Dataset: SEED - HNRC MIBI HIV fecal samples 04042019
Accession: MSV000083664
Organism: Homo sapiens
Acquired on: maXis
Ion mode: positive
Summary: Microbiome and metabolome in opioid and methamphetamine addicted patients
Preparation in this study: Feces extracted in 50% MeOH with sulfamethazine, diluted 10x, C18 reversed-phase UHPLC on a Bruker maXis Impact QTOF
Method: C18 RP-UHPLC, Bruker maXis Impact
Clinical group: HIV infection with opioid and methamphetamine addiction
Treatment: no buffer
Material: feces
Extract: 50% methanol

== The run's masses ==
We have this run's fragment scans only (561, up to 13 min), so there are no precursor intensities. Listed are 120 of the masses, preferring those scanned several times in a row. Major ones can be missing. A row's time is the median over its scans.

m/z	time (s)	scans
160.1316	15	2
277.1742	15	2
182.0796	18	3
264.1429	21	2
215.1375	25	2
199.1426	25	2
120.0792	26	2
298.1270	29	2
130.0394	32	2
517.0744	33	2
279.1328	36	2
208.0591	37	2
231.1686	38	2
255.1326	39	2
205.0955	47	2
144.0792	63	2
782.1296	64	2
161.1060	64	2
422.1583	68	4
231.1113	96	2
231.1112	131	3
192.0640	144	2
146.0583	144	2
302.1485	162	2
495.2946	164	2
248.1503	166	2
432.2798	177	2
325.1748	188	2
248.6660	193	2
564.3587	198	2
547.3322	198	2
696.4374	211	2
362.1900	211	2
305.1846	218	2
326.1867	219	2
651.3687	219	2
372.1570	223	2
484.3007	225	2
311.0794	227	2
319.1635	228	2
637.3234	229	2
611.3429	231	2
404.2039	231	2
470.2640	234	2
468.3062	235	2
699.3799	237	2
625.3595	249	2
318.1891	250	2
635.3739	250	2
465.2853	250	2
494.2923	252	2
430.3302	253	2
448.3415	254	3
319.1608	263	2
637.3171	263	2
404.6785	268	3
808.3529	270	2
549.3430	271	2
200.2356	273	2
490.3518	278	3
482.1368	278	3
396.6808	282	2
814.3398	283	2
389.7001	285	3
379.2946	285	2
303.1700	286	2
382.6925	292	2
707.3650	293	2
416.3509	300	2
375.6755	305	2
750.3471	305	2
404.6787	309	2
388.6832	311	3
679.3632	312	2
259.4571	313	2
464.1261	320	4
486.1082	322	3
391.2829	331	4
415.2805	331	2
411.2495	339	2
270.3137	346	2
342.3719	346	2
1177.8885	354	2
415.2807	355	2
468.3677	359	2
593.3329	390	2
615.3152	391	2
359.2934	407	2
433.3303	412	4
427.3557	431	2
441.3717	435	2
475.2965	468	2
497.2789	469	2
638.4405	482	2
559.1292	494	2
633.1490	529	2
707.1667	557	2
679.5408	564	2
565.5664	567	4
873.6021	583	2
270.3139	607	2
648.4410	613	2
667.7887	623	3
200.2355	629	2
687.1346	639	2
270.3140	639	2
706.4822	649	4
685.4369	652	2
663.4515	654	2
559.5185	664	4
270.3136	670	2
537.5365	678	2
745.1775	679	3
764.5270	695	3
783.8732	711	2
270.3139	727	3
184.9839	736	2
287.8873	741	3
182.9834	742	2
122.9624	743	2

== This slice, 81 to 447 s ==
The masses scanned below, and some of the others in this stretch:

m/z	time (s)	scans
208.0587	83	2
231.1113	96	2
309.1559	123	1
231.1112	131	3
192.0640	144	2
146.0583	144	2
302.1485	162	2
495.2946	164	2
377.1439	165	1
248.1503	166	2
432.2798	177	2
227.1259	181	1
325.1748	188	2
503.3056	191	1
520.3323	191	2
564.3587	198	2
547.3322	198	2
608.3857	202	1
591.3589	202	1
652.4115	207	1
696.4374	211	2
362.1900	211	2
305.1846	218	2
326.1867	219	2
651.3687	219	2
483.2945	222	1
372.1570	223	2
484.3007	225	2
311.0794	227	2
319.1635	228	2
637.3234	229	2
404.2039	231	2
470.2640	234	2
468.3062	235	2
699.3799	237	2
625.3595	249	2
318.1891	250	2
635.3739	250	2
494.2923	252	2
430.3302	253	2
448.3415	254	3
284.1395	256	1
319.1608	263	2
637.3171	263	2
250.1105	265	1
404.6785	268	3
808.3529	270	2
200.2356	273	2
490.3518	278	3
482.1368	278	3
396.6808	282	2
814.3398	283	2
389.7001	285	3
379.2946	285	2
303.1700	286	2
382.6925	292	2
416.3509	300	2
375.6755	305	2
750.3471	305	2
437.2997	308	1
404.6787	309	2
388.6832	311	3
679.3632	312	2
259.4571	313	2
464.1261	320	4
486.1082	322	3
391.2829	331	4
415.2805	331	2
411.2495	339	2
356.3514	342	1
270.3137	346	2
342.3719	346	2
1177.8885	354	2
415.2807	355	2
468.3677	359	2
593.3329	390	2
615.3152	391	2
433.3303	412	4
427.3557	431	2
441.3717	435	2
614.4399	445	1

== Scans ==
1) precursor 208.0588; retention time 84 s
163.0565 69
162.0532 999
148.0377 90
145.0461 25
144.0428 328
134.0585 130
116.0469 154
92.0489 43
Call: C10H10NO4+; most likely C10H9NO4 as [M+H]+. No structure assigned. Estimated probability 1.00.
Peaks:
92.0489 C6H6N+ (loss of C4H4O4)
116.0469 C8H6N+ (loss of C2H4O4)
134.0585 C8H8NO+ (loss of C2H2O3)
144.0428 C9H6NO+ (loss of CH2O2 + H2O)
148.0377 C8H6NO2+ (loss of C2H4O2)
162.0532 C9H8NO2+ (loss of CH2O2)
Ranked candidates for C10H9NO4 [M+H]+:
0.14 2-(7-hydroxy-2-oxo-1,3-dihydroindol-3-yl)acetic acid, O=C(O)CC1C(=O)Nc2c(O)cccc21
0.05 2-(6-hydroxy-2-oxo-1,3-dihydroindol-3-yl)acetic acid, O=C(O)CC1C(=O)Nc2cc(O)ccc21
0.03 2-(5-hydroxy-2-oxo-1,3-dihydroindol-3-yl)acetic acid, O=C(O)CC1C(=O)Nc2ccc(O)cc21 (in silico)
0.78 not listed

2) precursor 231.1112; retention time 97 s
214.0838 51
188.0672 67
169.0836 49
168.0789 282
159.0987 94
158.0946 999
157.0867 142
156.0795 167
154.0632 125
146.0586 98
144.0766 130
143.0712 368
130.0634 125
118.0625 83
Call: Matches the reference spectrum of Tetrahydroharman-3-carboxylic acid. Formula C13H14N2O2, ion [M+H]+, structure [nH]1c2c(c3ccccc13)CC(C(=O)O)NC2C. Belongs to Harmala alkaloids.
Peaks:
118.0625 C8H8N+ (loss of C5H7NO2)
130.0634 C9H8N+ indolylmethyl (quinolinium)
146.0586 C9H8NO+ (loss of C4H7NO)
154.0632 C11H8N+ (loss of C2H7NO2)
156.0795 C11H10N+ (loss of C2H5NO2)
158.0946 C11H12N+ (loss of C2H3NO2)
168.0789 C12H10N+ (loss of CH5NO2)
188.0672 C11H10NO2+ (loss of C2H5N)
214.0838 C13H12NO2+ (loss of NH3)

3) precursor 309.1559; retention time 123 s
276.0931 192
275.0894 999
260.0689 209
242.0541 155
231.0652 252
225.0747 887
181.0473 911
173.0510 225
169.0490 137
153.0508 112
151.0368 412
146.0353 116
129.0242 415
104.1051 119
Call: By mass alone: 104.1051 C5H14NO+.

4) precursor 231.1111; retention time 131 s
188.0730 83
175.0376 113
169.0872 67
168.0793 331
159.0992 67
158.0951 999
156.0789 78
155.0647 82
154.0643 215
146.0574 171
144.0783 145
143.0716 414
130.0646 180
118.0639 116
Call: Neutral formula C13H14N2O2 ([M+H]+); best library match Tetrahydroharman-3-carboxylic acid, SMILES c1ccc2c3c([nH]c2c1)C(C)NC(C(=O)O)C3. A positional isomer or stereoisomer could give the same spectrum.
Peaks:
118.0639 C8H8N+ (loss of C5H7NO2)
130.0646 C9H8N+ indolylmethyl (quinolinium)
144.0783 C10H10N+ (loss of C3H5NO2)
146.0574 C9H8NO+ (loss of C4H7NO)
154.0643 C11H8N+ (loss of C2H7NO2)
156.0789 C11H10N+ (loss of C2H5NO2)
158.0951 C11H12N+ (loss of C2H3NO2)
168.0793 C12H10N+ (loss of CH5NO2)

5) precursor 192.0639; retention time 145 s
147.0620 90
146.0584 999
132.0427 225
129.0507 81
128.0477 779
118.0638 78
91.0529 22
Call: Putatively (2-oxo-2,3-dihydro-1H-indol-3-yl)acetic acid (C10H9NO3, [M+H]+): O=C(O)CC1C(O)=Nc2ccccc21 Isomers are not excluded. (Organoheterocyclic compounds / Indoles and derivatives).
Peaks:
91.0529 C7H7+ benzyl/tropylium
118.0638 C8H8N+ (loss of C2H2O3)
128.0477 C9H6N+ (loss of CH2O2 + H2O)
132.0427 C8H6NO+ (loss of C2H4O2)
146.0584 C9H8NO+ (loss of CH2O2)

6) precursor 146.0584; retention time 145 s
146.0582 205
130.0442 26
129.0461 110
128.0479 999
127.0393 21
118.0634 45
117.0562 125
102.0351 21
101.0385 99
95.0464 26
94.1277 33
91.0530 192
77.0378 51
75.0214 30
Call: The ion is C9H8NO+. Estimated probability 1.00.
Peaks:
77.0378 C6H5+ (loss of C3H3NO)
91.0530 C7H7+ (loss of C2HNO)
101.0385 C8H5+ (loss of CH3NO)
118.0634 C8H8N+ (loss of CO)
128.0479 C9H6N+ (loss of H2O)
146.0582 C9H8NO+ (precursor)

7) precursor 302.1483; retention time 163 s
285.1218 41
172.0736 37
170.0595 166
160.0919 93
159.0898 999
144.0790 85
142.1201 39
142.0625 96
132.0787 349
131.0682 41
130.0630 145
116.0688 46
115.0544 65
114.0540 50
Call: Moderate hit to trp-pro, NC(Cc1c[nH]c2ccccc12)C(=O)N1CCCC1C(=O)O; C16H19N3O3 as [M+H]+. The formula is firmer than the structure.
Peaks:
132.0787 C9H10N+ (loss of C7H10N2O3)
144.0790 C10H10N+ (loss of C6H10N2O3)
159.0898 C10H11N2+ (loss of C6H9NO3)
170.0595 C11H8NO+ (loss of C5H12N2O2)
285.1218 C16H17N2O3+ (loss of NH3)

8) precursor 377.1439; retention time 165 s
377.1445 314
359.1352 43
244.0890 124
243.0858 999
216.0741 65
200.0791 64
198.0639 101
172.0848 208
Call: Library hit: Riboflavin; C17H20N4O6; [M+H]+; Cc1cc2nc3c(O)nc(=O)nc-3n(CC(O)C(O)C(O)CO)c2cc1C. Isomers are not excluded.
Peaks:
172.0848 C10H10N3+
198.0639 C11H8N3O+ (loss of C6H13NO5)
200.0791 C11H10N3O+ (loss of C6H11NO5)
377.1445 C17H21N4O6+ (precursor)

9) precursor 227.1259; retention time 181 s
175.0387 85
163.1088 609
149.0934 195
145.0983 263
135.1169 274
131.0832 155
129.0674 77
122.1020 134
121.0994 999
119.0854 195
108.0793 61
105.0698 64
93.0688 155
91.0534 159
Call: C12H19O4+; most likely C12H18O4 as [M+H]+. No structure assigned. Estimated probability 0.92.
Peaks:
91.0534 C7H7+ (loss of C5H12O4)
93.0688 C7H9+ (loss of C5H10O4)
105.0698 C8H9+ (loss of C4H10O4)
119.0854 C9H11+ (loss of C3H8O4)
121.0994 C9H13+ (loss of C3H6O4)
129.0674 C10H9+
131.0832 C10H11+
135.1169 C10H15+ (loss of C2H4O4)
145.0983 C11H13+
149.0934 C10H13O+ (loss of C2H6O3)
163.1088 C11H15O+ (loss of CH2O2 + H2O)
Ranked candidates for C12H18O4 [M+H]+:
0.16 12-hydroxyjasmonic acid, O=C(O)CC1CCC(=O)C1CC=CCCO
0.10 5-[4-(5-oxooxolan-2-yl)butyl]oxolan-2-one, O=C1CCC(CCCCC2CCC(=O)O2)O1
0.03 3-(2-oxo-1-oxaspiro[4.5]decan-4-yl)propanoic acid, O=C(O)CCC1CC(=O)OC12CCCCC2
0.71 not listed

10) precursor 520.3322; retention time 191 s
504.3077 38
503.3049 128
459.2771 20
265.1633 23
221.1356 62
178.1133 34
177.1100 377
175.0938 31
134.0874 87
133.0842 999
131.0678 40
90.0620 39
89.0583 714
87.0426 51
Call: Putatively undecaethylene glycol (C22H46O12, [M+NH4]+): OCCOCCOCCOCCOCCOCCOCCOCCOCCOCCOCCO. Class: Organic oxygen compounds / Organooxygen compounds.
Peaks:
87.0426 C4H7O2+
89.0583 C4H9O2+
131.0678 C6H11O3+
133.0842 C6H13O3+
175.0938 C8H15O4+
177.1100 C8H17O4+
221.1356 C10H21O5+
503.3049 C22H47O12+ (loss of NH3)

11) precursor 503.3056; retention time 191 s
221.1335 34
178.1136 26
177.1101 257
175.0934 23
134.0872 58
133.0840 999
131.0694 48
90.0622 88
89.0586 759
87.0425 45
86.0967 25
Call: Comes out with scan 10, and together they fit one molecule, C22H46O12, as [M+NH4]+ there and [M+H]+ here. [M+H]+, C22H46O12, OCCOCCOCCOCCOCCOCCOCCOCCOCCOCCOCCO, undecaethylene glycol [level 2]. Compound class: Organic oxygen compounds > Organooxygen compounds.
Peaks:
87.0425 C4H7O2+
89.0586 C4H9O2+
131.0694 C6H11O3+
133.0840 C6H13O3+
175.0934 C8H15O4+
177.1101 C8H17O4+

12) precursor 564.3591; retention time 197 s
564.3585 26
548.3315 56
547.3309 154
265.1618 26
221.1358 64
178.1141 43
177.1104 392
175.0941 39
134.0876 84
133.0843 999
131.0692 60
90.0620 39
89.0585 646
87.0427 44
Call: Neutral formula C24H50O13 ([M+NH4]+); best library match dodecaethylene glycol, SMILES OCCOCCOCCOCCOCCOCCOCCOCCOCCOCCOCCOCCO. Belongs to Organic oxygen compounds > Organooxygen compounds.
Peaks:
87.0427 C4H7O2+
89.0585 C4H9O2+
131.0692 C6H11O3+
133.0843 C6H13O3+
175.0941 C8H15O4+
177.1104 C8H17O4+
221.1358 C10H21O5+
265.1618 C12H25O6+
547.3309 C24H51O13+ (loss of NH3)
564.3585 C24H54NO13+ (precursor)

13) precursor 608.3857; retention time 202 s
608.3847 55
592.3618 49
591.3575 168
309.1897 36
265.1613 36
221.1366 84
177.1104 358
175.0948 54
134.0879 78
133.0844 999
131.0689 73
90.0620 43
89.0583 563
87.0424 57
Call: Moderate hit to HO-PEG13-OH, OCCOCCOCCOCCOCCOCCOCCOCCOCCOCCOCCOCCOCCO; C26H54O14 as [M+NH4]+. The formula is firmer than the structure.
Peaks:
87.0424 C4H7O2+
89.0583 C4H9O2+
133.0844 C6H13O3+
177.1104 C8H17O4+
221.1366 C10H21O5+
608.3847 C26H58NO14+ (precursor)

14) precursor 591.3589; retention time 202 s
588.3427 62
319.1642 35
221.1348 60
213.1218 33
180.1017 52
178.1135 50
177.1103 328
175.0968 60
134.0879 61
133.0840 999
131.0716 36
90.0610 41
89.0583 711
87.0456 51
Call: Comes out with scan 13, and together they fit one molecule, C26H54O14, as [M+NH4]+ there and [M+H]+ here. [M+H]+ of C26H54O14, probably HO-PEG13-OH, OCCOCCOCCOCCOCCOCCOCCOCCOCCOCCOCCOCCOCCO. Estimated probability 0.86. Likely class: Organooxygen compounds. A better scan would help confirm this.
Peaks:
89.0583 C4H9O2+
133.0840 C6H13O3+
177.1103 C8H17O4+
221.1348 C10H21O5+
Ranked candidates for C26H54O14 [M+H]+:
0.86 HO-PEG13-OH, OCCOCCOCCOCCOCCOCCOCCOCCOCCOCCOCCOCCOCCO
0.14 not listed

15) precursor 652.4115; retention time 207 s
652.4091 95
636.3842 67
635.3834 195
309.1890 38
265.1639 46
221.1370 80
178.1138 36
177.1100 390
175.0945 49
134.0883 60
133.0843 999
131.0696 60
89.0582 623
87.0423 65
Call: Formula C28H58O15, ion [M+NH4]+. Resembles HO-PEG14-OH (OCCOCCOCCOCCOCCOCCOCCOCCOCCOCCOCCOCCOCCOCCO) but not peak for peak; possibly an isomer.
Peaks:
87.0423 C4H7O2+
89.0582 C4H9O2+
131.0696 C6H11O3+
133.0843 C6H13O3+
175.0945 C8H15O4+
177.1100 C8H17O4+
221.1370 C10H21O5+
652.4091 C28H62NO15+ (precursor)

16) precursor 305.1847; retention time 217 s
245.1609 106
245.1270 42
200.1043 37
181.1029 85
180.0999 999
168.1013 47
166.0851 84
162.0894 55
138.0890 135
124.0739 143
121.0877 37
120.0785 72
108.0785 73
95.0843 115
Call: The ion is C17H25N2O3+. Estimated probability 0.98.
Peaks:
95.0843 C7H11+
108.0785 C7H10N+ (loss of C10H15NO3)
120.0785 C8H10N+ (loss of C9H15NO3)
124.0739 C7H10NO+ (loss of C10H15NO2)
138.0890 C8H12NO+ (loss of C9H13NO2)
162.0894 C10H12NO+ (loss of C7H13NO2)
166.0851 C9H12NO2+ (loss of C8H13NO)
168.1013 C9H14NO2+ (loss of C8H11NO)
180.0999 C10H14NO2+ (loss of C7H11NO)
245.1270 C14H17N2O2+ (loss of C3H8O)
245.1609 C15H21N2O+ (loss of C2H4O2)

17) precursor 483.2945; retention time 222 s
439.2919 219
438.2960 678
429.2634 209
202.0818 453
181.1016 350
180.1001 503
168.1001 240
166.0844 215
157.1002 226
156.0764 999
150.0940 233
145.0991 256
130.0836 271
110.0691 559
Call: Precursor loses 3 H2O to 429.2634.

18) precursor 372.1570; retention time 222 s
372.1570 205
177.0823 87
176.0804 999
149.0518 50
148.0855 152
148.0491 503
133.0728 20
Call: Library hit: Trazodone; C19H22ClN5O; [M+H]+; O=c1n(CCCN2CCN(c3cccc(Cl)c3)CC2)nc2ccccn12. Regioisomers cannot be ruled out by MS2.
Peaks:
133.0728 C8H9N2+

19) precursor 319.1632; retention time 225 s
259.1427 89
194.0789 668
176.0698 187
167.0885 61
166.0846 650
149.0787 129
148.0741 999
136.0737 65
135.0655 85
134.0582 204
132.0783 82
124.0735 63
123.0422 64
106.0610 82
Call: C17H23N2O4+; most likely C17H22N2O4 as [M+H]+. No structure assigned. Estimated probability 0.87.
Peaks:
123.0422 C7H7O2+ (loss of C10H16N2O2)
124.0735 C7H10NO+ (loss of C10H13NO3)
132.0783 C9H10N+ (loss of C8H13NO4)
134.0582 C8H8NO+ (loss of C9H15NO3)
136.0737 C8H10NO+ (loss of C9H13NO3)
148.0741 C9H10NO+ (loss of C8H13NO3)
166.0846 C9H12NO2+ (loss of C8H11NO2)
176.0698 C10H10NO2+ (loss of C7H13NO2)
194.0789 C10H12NO3+ (loss of C7H11NO)
259.1427 C15H19N2O2+ (loss of C2H4O2)

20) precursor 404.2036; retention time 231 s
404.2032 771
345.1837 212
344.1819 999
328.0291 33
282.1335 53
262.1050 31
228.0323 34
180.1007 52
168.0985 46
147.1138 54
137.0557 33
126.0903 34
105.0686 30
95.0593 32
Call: Ion formula probably C20H31NNaO6+. Estimated probability 0.75.
Peaks:
180.1007 C10H14NO2+
282.1335 C14H20NO5+ (loss of C6H11NaO)
404.2032 C20H31NNaO6+ (precursor)

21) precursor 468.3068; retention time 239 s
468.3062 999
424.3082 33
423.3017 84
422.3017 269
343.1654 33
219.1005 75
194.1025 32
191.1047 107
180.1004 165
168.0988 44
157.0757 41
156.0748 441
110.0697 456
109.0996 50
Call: C24H42N3O6+; most likely C24H41N3O6 as [M+H]+. No structure assigned. Estimated probability 0.92.
Peaks:
109.0996 C8H13+
110.0697 C5H8N3+
156.0748 C6H10N3O2+
168.0988 C9H14NO2+
180.1004 C10H14NO2+
191.1047 C12H15O2+
219.1005 C13H15O3+
468.3062 C24H42N3O6+ (precursor)

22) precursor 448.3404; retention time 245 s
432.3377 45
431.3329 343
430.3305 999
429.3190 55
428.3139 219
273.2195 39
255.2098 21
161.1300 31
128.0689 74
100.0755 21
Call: The ion is C27H46NO4+. Estimated probability 1.00. Likely class: Steroids and steroid derivatives.
Peaks:
128.0689 C6H10NO2+
430.3305 C27H44NO3+ (loss of H2O)

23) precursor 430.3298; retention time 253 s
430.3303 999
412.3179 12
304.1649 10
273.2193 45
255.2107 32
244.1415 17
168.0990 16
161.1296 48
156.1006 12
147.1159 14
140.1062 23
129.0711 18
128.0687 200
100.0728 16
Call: The ion is C27H44NO3+. Estimated probability 1.00.
Peaks:
100.0728 C5H10NO+
128.0687 C6H10NO2+
140.1062 C8H14NO+
147.1159 C11H15+
156.1006 C8H14NO2+
161.1296 C12H17+
168.0990 C9H14NO2+
255.2107 C19H27+ (loss of C8H17NO3)
273.2193 C19H29O+ (loss of C8H15NO2)
412.3179 C27H42NO2+ (loss of H2O)
430.3303 C27H44NO3+ (precursor)

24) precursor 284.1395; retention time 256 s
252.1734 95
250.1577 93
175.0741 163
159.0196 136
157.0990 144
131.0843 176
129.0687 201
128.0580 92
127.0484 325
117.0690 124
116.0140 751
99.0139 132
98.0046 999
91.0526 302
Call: By mass alone: 117.0690 C9H9+.

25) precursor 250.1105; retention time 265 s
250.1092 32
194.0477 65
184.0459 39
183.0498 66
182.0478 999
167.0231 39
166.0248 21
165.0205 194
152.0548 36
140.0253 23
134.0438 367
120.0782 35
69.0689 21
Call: C11H16N5S+; most likely C11H15N5S as [M+H]+. No structure assigned. Estimated probability 0.98. Likely class: Imidazopyrimidines.
Peaks:
134.0438 C5H4N5+ (loss of C6H12S)
165.0205 C6H5N4S+ (loss of C5H11N)
182.0478 C6H8N5S+ (loss of C5H8)
194.0477 C7H8N5S+ (loss of C4H8)
250.1092 C11H16N5S+ (precursor)
Ranked candidates for C11H15N5S [M+H]+:
0.34 N-(3-methylbut-2-enyl)-2-methylsulfanyl-7H-purin-6-amine, CSc1nc(NCC=C(C)C)c2[nH]cnc2n1
0.66 not listed

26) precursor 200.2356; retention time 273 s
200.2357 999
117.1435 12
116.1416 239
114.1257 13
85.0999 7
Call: The ion is C13H30N+. Estimated probability 1.00.
Peaks:
114.1257 C7H16N+ (loss of C6H14)
116.1416 C7H18N+ (loss of C6H12)
200.2357 C13H30N+ (precursor)

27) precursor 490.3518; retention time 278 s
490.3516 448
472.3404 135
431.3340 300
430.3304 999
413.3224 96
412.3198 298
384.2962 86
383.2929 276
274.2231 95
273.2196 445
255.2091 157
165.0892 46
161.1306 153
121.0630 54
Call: C29H48NO5+; most likely C29H47NO5 as [M+H]+. No structure assigned. Estimated probability 0.94. Likely class: Steroids and steroid derivatives.
Peaks:
121.0630 C8H9O+
161.1306 C12H17+
165.0892 C10H13O2+
255.2091 C19H27+
273.2196 C19H29O+
383.2929 C26H39O2+ (loss of C3H9NO3)
412.3198 C27H42NO2+ (loss of C2H6O3)
430.3304 C27H44NO3+ (loss of C2H4O2)
472.3404 C29H46NO4+ (loss of H2O)
490.3516 C29H48NO5+ (precursor)
Ranked candidates for C29H47NO5 [M+H]+:
0.15 CC(=O)OC1CC(CO)CNC12OC1CC3C4CCC5CC(O)CCC5(C)C4CCC3(C)C1C2C (in silico)
0.03 CC(=O)OC1CCC2(C)C(CCC3C2CCC2(C)C3CC3OC4(NCC(CO)CC4O)C(C)C32)C1 (in silico)
0.82 not listed

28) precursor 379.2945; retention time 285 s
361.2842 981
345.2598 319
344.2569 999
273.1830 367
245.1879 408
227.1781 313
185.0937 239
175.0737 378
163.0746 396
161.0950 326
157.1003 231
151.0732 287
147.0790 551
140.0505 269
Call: C22H39N2O3+; most likely C22H38N2O3 as [M+H]+. No structure assigned. Estimated probability 0.77.
Peaks:
147.0790 C10H11O+
151.0732 C9H11O2+
157.1003 C12H13+
161.0950 C11H13O+
163.0746 C10H11O2+
175.0737 C11H11O2+
185.0937 C13H13O+
245.1879 C17H25O+ (loss of C5H14N2O2)
344.2569 C22H34NO2+ (loss of H2O + NH3)
361.2842 C22H37N2O2+ (loss of H2O)

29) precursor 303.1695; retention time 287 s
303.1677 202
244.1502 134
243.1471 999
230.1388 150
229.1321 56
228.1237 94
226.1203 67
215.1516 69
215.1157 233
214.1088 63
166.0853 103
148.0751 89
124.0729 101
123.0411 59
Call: The ion is C17H23N2O3+. Estimated probability 1.00. Likely class: Tetrapyrroles and derivatives.
Peaks:
123.0411 C7H7O2+ (loss of C10H16N2O)
124.0729 C7H10NO+ (loss of C10H13NO2)
148.0751 C9H10NO+ (loss of C8H13NO2)
166.0853 C9H12NO2+ (loss of C8H11NO)
215.1157 C13H15N2O+ (loss of C4H8O2)
215.1516 C14H19N2+ (loss of C3H4O3)
226.1203 C15H16NO+ (loss of C2H7NO2)
229.1321 C14H17N2O+ (loss of C3H6O2)
243.1471 C15H19N2O+ (loss of C2H4O2)
303.1677 C17H23N2O3+ (precursor)

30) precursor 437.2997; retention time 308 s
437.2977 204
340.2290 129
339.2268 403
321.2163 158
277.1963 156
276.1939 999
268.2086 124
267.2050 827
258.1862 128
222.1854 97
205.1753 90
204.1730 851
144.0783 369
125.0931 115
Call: Ion formula probably C24H41N2O5+. Estimated probability 0.64.
Peaks:
125.0931 C8H13O+
144.0783 C10H10N+
204.1730 C14H22N+
267.2050 C15H27N2O2+ (loss of C9H14O3)
276.1939 C17H26NO2+ (loss of C7H15NO3)
437.2977 C24H41N2O5+ (precursor)

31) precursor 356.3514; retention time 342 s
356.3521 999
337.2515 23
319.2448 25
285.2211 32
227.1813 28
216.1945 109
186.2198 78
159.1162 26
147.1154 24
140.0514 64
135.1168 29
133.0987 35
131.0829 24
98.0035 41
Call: Ion formula probably C22H46NO2+.

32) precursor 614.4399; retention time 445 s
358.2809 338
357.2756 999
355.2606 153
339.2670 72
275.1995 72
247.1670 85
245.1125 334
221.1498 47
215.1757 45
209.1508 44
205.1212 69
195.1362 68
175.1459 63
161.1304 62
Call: Ranked ion formulas (unconfirmed): C37H60NO6+ 0.33.

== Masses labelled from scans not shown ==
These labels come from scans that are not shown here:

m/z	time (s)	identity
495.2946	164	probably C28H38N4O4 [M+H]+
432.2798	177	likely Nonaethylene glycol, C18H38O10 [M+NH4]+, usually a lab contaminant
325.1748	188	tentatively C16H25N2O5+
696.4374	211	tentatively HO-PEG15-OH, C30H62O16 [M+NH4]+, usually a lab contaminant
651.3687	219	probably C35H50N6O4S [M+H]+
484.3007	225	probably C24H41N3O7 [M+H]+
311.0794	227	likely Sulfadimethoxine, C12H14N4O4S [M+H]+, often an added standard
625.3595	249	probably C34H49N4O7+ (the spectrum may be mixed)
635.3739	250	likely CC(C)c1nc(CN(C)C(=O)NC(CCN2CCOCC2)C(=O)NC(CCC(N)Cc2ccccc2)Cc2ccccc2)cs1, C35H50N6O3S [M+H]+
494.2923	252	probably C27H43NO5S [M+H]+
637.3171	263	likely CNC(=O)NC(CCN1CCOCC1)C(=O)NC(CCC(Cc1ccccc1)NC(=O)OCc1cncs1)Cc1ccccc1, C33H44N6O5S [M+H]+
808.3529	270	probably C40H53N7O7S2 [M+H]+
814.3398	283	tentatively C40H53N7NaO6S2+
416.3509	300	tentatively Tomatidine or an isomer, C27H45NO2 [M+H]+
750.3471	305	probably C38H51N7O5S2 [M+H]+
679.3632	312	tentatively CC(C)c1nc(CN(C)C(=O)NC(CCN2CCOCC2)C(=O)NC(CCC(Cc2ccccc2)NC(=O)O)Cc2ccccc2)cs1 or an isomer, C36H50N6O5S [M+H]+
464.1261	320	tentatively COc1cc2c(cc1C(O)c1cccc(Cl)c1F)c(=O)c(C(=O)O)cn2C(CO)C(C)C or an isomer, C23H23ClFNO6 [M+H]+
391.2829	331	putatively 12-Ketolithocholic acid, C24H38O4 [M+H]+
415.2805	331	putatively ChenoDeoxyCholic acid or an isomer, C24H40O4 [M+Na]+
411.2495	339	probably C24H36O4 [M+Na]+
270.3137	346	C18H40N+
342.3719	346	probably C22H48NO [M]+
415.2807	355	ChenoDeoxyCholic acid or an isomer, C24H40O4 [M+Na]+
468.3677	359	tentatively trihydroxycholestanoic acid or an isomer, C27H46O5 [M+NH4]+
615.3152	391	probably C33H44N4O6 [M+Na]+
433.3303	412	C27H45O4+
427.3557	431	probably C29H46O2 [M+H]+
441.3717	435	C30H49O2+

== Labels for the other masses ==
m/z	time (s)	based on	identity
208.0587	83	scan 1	probably C10H9NO4 [M+H]+
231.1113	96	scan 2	putatively Tetrahydroharman-3-carboxylic acid, C13H14N2O2 [M+H]+
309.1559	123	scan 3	unlabelled
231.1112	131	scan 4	putatively Tetrahydroharman-3-carboxylic acid, C13H14N2O2 [M+H]+
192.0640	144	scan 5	putatively (2-oxo-2,3-dihydro-1H-indol-3-yl)acetic acid, C10H9NO3 [M+H]+
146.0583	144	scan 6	C9H8NO+
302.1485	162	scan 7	tentatively trp-pro or an isomer, C16H19N3O3 [M+H]+
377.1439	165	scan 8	putatively Riboflavin, C17H20N4O6 [M+H]+
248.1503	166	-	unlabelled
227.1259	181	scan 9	probably C12H18O4 [M+H]+
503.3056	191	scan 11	putatively undecaethylene glycol, C22H46O12 [M+H]+, usually a lab contaminant
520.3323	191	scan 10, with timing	probably [M+NH4]+ of the molecule that gives 503.3056 (putatively undecaethylene glycol), usually a lab contaminant
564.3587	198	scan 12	putatively dodecaethylene glycol, C24H50O13 [M+NH4]+, usually a lab contaminant
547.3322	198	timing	probably [M+H]+ of the molecule that gives 564.3587 (putatively dodecaethylene glycol), usually a lab contaminant
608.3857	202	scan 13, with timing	probably [M+NH4]+ of the molecule that gives 591.3589 (likely HO-PEG13-OH), usually a lab contaminant
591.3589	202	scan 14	likely HO-PEG13-OH, C26H54O14 [M+H]+, usually a lab contaminant
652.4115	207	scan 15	tentatively HO-PEG14-OH or an isomer, C28H58O15 [M+NH4]+, usually a lab contaminant
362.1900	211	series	probably a PEG-type polymer or detergent, one of a series with steps of C2H4O
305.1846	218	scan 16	C17H25N2O3+
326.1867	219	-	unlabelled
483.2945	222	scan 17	unlabelled
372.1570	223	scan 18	putatively Trazodone, C19H22ClN5O [M+H]+
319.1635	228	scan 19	probably C17H22N2O4 [M+H]+
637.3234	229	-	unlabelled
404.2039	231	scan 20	tentatively C20H31NNaO6+
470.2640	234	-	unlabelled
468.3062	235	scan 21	probably C24H41N3O6 [M+H]+
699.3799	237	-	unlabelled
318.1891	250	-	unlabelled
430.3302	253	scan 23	C27H44NO3+
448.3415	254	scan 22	C27H46NO4+
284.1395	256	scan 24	unlabelled
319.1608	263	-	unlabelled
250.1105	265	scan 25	probably C11H15N5S [M+H]+
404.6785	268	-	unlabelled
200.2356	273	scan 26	C13H30N+
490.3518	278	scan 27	probably C29H47NO5 [M+H]+
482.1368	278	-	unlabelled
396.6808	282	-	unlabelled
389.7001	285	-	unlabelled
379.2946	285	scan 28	probably C22H38N2O3 [M+H]+
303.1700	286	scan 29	C17H23N2O3+
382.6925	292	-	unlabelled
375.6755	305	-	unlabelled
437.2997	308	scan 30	tentatively C24H41N2O5+
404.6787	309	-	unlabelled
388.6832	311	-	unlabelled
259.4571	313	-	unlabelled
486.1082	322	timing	probably [M+Na]+ of the molecule that gives 464.1261 (C23H23ClFNO6)
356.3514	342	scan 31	tentatively C22H46NO2+
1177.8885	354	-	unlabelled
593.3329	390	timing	probably [M+H]+ of the molecule that gives 615.3152 (C33H44N4O6)
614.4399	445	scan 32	unlabelled

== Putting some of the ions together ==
- At 191 s, 2 masses probably come from one molecule, putatively undecaethylene glycol (C22H46O12), usually a lab contaminant: 503.3056 [M+H]+ and 520.3323 [M+NH4]+.
- At 198 s, 2 masses probably come from one molecule, putatively dodecaethylene glycol (C24H50O13), usually a lab contaminant: 564.3587 [M+NH4]+ and 547.3322 [M+H]+.
- At 202 s, 2 masses probably come from one molecule, likely HO-PEG13-OH (C26H54O14), usually a lab contaminant: 591.3589 [M+H]+ and 608.3857 [M+NH4]+.
- At 320 s, 2 masses probably come from one molecule, tentatively COc1cc2c(cc1C(O)c1cccc(Cl)c1F)c(=O)c(C(=O)O)cn2C(CO)C(C)C or an isomer (C23H23ClFNO6): 464.1261 [M+H]+ and 486.1082 [M+Na]+.
- At 391 s, 2 masses probably come from one molecule, C33H44N4O6: 615.3152 [M+Na]+ and 593.3329 [M+H]+.